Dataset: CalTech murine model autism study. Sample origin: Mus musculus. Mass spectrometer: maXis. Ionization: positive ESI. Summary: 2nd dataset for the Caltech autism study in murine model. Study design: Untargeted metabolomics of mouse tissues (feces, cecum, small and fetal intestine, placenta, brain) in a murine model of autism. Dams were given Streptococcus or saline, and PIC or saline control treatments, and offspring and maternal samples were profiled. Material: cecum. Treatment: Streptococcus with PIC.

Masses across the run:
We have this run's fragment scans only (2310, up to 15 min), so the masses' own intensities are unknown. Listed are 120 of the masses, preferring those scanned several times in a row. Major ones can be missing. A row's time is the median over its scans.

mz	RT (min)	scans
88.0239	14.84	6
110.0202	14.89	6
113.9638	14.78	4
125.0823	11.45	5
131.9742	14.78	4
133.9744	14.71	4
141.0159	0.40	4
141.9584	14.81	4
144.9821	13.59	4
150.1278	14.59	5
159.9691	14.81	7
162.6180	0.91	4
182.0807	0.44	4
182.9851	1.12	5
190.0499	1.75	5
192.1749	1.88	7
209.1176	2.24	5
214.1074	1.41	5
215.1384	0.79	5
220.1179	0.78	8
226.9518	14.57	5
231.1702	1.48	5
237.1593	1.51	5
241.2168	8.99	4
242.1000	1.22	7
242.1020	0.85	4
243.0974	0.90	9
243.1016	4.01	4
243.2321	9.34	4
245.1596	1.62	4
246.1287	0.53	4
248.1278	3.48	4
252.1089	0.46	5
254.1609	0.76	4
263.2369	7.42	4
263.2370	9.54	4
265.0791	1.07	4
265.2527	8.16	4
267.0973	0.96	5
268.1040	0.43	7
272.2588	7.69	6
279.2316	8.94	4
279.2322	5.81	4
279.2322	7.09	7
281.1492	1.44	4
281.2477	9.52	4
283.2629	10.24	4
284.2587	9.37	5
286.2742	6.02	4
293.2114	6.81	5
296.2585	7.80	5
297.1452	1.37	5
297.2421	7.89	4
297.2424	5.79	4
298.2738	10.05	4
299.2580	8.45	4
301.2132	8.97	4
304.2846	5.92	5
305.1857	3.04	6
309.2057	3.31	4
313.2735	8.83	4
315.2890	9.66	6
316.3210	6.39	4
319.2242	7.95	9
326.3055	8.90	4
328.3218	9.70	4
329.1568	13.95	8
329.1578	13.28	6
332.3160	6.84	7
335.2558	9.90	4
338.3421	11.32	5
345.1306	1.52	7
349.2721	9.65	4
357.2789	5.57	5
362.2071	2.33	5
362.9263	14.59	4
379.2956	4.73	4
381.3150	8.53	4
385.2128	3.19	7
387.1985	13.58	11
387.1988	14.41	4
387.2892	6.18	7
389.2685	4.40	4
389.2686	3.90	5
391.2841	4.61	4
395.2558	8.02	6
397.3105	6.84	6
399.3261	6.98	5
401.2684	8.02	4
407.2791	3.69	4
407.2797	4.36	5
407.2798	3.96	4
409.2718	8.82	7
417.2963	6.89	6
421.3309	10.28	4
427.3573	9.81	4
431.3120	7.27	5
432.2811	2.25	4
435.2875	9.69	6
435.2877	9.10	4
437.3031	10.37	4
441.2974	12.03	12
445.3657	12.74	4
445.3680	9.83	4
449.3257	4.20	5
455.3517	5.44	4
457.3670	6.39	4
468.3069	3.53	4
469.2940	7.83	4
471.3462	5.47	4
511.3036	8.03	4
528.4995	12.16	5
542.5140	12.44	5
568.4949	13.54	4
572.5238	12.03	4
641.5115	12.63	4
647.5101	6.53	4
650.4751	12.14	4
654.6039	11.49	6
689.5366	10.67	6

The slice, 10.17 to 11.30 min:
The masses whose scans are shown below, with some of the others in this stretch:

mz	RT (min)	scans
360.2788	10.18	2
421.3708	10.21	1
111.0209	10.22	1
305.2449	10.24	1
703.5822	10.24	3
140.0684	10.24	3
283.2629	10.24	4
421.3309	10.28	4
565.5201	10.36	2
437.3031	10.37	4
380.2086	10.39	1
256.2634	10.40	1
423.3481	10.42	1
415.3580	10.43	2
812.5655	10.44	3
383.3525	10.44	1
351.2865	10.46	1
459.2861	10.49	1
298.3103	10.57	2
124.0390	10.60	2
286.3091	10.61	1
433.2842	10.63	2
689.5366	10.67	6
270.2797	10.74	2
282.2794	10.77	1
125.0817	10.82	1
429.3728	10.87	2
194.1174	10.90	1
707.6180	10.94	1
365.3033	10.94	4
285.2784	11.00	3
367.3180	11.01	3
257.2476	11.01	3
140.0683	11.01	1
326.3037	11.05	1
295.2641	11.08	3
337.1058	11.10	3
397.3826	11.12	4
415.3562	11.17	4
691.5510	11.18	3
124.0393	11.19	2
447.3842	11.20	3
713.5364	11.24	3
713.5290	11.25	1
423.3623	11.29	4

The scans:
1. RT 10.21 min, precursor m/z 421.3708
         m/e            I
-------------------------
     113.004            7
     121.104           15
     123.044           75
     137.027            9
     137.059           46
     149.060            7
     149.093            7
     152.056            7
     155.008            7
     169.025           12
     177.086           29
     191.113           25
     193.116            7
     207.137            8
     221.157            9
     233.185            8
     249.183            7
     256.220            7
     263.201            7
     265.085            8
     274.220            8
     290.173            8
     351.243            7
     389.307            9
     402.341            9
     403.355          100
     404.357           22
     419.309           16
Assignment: Best ion formula, uncertain: C27H49O3+. This scan alone may not settle the call. Confidence 0.80.
Fragment ions: 123.044 C7H7O2+; 137.059 C8H9O2+; 149.060 C9H9O2+; 207.137 C13H19O2+; 249.183 C16H25O2+; 263.201 C17H27O2+; 403.355 C27H47O2+

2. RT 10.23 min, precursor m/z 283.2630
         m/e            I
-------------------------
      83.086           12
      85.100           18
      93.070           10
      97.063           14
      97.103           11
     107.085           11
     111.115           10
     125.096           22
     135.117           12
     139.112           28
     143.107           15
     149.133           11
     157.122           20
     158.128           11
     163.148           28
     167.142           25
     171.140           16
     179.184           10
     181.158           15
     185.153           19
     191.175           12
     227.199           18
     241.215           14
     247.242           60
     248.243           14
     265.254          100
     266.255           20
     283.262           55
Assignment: Composition C18H35O2+; not identified further. Confidence 1.00.
Fragment ions: 83.086 C6H11+; 93.070 C7H9+; 107.085 C8H11+; 125.096 C8H13O+; 135.117 C10H15+; 139.112 C9H15O+; 143.107 C8H15O2+; 149.133 C11H17+; 157.122 C9H17O2+; 167.142 C11H19O+; 181.158 C12H21O+; 185.153 C11H21O2+; 227.199 C14H27O2+; 241.215 C15H29O2+; 247.242 C18H31+; 265.254 C18H33O+; 283.262 C18H35O2+ precursor

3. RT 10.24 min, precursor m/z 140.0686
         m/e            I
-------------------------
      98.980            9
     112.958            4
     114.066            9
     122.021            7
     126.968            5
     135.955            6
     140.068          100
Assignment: Best ion formula, uncertain: C5H11NNaO2+. Another ion of the same compound would help confirm this.

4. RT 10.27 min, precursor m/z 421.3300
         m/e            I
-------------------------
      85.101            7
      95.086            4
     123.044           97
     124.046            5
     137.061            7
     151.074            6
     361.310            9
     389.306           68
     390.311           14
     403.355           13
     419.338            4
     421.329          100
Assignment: Likely formula C26H44O4 ([M+H]+, ion C26H45O4+). Confidence 0.90.
Ranked candidates for C26H44O4 [M+H]+: COC(=O)CCCCCCCCCCCCCCCCCCc1cc(O)cc(O)c1 (in silico): 0.14; CCCCCCCCCCCCCCCCC(Cc1cc(O)cc(O)c1)C(=O)OC (in silico): 0.04; something else: 0.82
Fragment ions: 85.101 C6H13+; 95.086 C7H11+; 123.044 C7H7O2+; 137.061 C8H9O2+; 151.074 C9H11O2+; 361.310 C24H41O2+; 389.306 C25H41O3+; 421.329 C26H45O4+ precursor

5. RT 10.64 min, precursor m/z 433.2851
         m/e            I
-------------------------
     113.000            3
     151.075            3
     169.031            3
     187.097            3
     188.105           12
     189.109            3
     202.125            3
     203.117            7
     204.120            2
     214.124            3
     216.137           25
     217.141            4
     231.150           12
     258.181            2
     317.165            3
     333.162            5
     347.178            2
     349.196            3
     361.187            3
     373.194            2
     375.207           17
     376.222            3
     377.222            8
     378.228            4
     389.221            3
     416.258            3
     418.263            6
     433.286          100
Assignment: Likely formula C28H36N2O2 ([M+H]+, ion C28H37N2O2+). Confidence 0.92.
Ranked candidates for C28H36N2O2 [M+H]+: CCOc1ccc2c(c1)C(C)=CC(C)(C)N2c1cc(OCC)cc2c1NC(C)(C)C=C2C: 0.60; something else: 0.40
Fragment ions: 151.075 C9H11O2+; 203.117 C12H15N2O+; 214.124 C14H16NO+; 216.137 C14H18NO+; 231.150 C14H19N2O+; 317.165 C21H21N2O+; 333.162 C21H21N2O2+; 347.178 C22H23N2O2+; 375.207 C24H27N2O2+; 377.222 C24H29N2O2+; 389.221 C25H29N2O2+; 416.258 C28H34NO2+; 433.286 C28H37N2O2+ precursor

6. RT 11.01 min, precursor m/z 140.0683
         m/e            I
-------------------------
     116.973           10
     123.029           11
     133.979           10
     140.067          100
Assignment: Best ion formula, uncertain: C5H11NNaO2+. Another ion of the same compound would help confirm this.

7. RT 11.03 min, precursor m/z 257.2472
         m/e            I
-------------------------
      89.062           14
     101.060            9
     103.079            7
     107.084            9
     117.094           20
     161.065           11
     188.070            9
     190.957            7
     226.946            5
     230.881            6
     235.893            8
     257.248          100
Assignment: Composition C16H33O2+; not identified further. This scan alone may not settle the call.

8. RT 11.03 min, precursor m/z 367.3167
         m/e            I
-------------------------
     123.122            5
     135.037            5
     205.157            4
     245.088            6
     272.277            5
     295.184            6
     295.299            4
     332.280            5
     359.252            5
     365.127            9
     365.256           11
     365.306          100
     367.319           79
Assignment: Best ion formula, uncertain: C21H44NaO3+. Another ion of the same compound would help confirm this.

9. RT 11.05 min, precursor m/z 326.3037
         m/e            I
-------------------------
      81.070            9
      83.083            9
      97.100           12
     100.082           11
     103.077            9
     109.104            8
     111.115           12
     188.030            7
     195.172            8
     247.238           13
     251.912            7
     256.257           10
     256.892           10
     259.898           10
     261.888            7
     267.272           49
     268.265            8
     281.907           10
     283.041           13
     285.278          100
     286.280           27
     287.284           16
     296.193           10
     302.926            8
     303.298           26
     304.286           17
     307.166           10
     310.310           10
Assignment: Best ion formula, uncertain: C20H40NO2+.

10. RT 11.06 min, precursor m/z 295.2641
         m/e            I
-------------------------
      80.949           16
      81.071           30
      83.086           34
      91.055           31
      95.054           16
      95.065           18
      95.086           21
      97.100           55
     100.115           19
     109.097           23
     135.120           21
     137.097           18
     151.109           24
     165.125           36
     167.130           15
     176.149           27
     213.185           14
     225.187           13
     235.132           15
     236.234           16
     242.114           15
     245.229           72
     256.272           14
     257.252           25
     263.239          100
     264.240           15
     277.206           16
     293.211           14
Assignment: Best ion formula, uncertain: C19H35O2+. Much of the strong signal is not assigned to this ion.

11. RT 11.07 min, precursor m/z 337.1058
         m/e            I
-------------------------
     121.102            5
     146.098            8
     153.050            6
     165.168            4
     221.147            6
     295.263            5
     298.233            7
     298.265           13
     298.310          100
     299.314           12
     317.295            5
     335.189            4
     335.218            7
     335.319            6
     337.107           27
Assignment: Fragments with one fitting formula: 146.098 C10H12N+, 121.102 C9H13+.

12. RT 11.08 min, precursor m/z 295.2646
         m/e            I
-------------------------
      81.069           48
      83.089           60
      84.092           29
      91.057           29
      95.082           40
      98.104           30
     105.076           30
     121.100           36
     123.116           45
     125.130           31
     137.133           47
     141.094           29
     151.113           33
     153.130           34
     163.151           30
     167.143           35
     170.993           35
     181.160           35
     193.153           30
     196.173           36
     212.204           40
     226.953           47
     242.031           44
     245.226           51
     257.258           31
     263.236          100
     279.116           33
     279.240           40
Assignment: Best ion formula, uncertain: C19H35O2+. Much of the strong signal is not assigned to this ion.

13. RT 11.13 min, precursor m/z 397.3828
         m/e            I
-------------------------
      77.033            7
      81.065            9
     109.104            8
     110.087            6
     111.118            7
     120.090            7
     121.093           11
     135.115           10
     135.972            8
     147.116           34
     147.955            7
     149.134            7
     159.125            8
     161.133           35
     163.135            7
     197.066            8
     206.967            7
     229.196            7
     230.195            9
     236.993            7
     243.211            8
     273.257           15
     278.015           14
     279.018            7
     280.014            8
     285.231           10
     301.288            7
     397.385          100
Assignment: Best ion formula, uncertain: C29H49+.

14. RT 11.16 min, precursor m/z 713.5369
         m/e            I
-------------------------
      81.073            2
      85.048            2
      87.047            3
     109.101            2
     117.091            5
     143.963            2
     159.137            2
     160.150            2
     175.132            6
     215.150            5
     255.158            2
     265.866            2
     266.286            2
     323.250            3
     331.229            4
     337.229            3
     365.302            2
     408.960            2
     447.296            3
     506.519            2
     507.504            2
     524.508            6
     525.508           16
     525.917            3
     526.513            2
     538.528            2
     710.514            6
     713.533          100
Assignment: Best ion formula, uncertain: C42H74NaO7+. Another ion of the same compound would help confirm this.

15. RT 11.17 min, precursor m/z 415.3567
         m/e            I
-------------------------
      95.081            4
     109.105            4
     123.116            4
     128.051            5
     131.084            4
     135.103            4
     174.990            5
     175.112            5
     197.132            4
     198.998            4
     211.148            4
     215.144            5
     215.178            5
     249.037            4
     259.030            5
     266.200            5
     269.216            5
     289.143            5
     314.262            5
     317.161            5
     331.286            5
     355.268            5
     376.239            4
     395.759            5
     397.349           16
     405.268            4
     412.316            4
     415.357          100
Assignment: Best ion formula, uncertain: C28H47O2+.

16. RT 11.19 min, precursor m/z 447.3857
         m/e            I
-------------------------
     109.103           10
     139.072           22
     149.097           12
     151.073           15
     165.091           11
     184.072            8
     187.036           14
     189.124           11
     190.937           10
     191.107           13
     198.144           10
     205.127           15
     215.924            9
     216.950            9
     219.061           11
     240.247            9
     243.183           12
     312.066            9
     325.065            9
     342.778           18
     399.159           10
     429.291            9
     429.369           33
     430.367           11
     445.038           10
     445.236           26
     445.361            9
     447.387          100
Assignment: Composition C29H51O3+; not identified further. This scan alone may not settle the call.

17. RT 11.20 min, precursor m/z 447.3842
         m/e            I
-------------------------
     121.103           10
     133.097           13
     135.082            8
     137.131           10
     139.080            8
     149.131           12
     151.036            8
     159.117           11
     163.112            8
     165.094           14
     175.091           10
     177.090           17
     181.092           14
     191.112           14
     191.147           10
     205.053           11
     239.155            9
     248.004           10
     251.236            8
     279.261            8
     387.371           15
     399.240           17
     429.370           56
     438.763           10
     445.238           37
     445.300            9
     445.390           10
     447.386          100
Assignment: Best ion formula, uncertain: C29H51O3+.

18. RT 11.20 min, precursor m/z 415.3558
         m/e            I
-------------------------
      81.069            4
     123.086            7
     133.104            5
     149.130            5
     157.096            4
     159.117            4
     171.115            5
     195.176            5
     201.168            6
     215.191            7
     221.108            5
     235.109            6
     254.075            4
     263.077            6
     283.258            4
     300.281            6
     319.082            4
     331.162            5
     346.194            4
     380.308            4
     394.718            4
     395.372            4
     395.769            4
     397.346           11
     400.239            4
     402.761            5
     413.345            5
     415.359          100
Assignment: Best ion formula, uncertain: C28H47O2+.

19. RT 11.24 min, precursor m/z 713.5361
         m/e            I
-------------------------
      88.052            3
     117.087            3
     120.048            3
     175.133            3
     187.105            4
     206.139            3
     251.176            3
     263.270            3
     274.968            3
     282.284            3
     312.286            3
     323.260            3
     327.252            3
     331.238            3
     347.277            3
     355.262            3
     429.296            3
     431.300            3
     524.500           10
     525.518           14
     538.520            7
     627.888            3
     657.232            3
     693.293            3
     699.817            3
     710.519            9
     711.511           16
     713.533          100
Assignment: Best ion formula, uncertain: C42H74NaO7+. Another ion of the same compound would help confirm this.

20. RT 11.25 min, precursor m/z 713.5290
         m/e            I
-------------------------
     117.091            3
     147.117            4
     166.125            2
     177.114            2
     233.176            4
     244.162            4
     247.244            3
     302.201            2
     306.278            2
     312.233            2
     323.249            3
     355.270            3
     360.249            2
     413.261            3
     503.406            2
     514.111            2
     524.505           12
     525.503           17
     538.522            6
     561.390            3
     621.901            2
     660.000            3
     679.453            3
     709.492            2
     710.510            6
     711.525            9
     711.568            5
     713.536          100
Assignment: Best ion formula, uncertain: C42H74NaO7+. Another ion of the same compound would help confirm this.

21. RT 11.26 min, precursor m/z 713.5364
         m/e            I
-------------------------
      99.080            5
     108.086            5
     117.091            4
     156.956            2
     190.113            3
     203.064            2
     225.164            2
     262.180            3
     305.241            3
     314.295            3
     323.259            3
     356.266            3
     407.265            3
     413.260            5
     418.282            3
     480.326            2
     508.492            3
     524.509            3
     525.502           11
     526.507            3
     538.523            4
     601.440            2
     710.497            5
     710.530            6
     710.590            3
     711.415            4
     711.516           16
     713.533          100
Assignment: Best ion formula, uncertain: C42H74NaO7+. Another ion of the same compound would help confirm this.

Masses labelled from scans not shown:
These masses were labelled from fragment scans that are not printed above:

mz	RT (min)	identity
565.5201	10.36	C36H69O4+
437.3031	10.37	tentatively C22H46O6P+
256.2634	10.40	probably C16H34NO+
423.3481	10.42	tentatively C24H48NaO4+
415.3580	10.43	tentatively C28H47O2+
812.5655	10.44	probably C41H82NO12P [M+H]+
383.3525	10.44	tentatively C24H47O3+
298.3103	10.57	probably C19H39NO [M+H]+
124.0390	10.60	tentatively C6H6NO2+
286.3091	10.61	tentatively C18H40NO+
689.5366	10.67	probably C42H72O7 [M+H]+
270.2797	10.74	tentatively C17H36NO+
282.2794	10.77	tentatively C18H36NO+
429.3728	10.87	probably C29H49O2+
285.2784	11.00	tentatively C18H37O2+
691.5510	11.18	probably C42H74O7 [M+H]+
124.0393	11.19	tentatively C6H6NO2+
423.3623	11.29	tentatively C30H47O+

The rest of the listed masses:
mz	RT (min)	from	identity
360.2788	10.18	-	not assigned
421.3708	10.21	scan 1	tentatively C27H49O3+
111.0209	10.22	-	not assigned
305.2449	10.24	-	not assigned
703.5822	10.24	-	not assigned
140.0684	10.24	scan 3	tentatively C5H11NNaO2+
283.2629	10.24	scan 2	C18H35O2+
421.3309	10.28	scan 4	probably C26H44O4 [M+H]+
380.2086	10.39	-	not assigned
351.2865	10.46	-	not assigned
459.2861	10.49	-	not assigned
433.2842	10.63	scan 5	probably C28H36N2O2 [M+H]+
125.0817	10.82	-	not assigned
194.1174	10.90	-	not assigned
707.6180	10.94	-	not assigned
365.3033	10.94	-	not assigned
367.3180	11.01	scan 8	tentatively C21H44NaO3+
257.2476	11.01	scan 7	probably C16H33O2+
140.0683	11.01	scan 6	tentatively C5H11NNaO2+
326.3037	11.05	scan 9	tentatively C20H40NO2+
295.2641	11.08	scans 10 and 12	tentatively C19H35O2+ (the spectrum may be mixed)
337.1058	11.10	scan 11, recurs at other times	not assigned (perhaps background, or a peak's tail)
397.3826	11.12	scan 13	tentatively C29H49+
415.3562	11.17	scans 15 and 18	tentatively C28H47O2+
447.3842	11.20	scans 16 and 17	probably C29H51O3+
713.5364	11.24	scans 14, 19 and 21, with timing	probably [M+Na]+ of the molecule that gives 691.5510 (C42H74O7)
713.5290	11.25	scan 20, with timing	probably [M+Na]+ of the molecule that gives 691.5510 (C42H74O7)

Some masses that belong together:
- At 11.18 min, 3 masses probably come from one molecule, C42H74O7: 691.5510 [M+H]+, 713.5290 [M+Na]+ and 713.5364 [M+Na]+.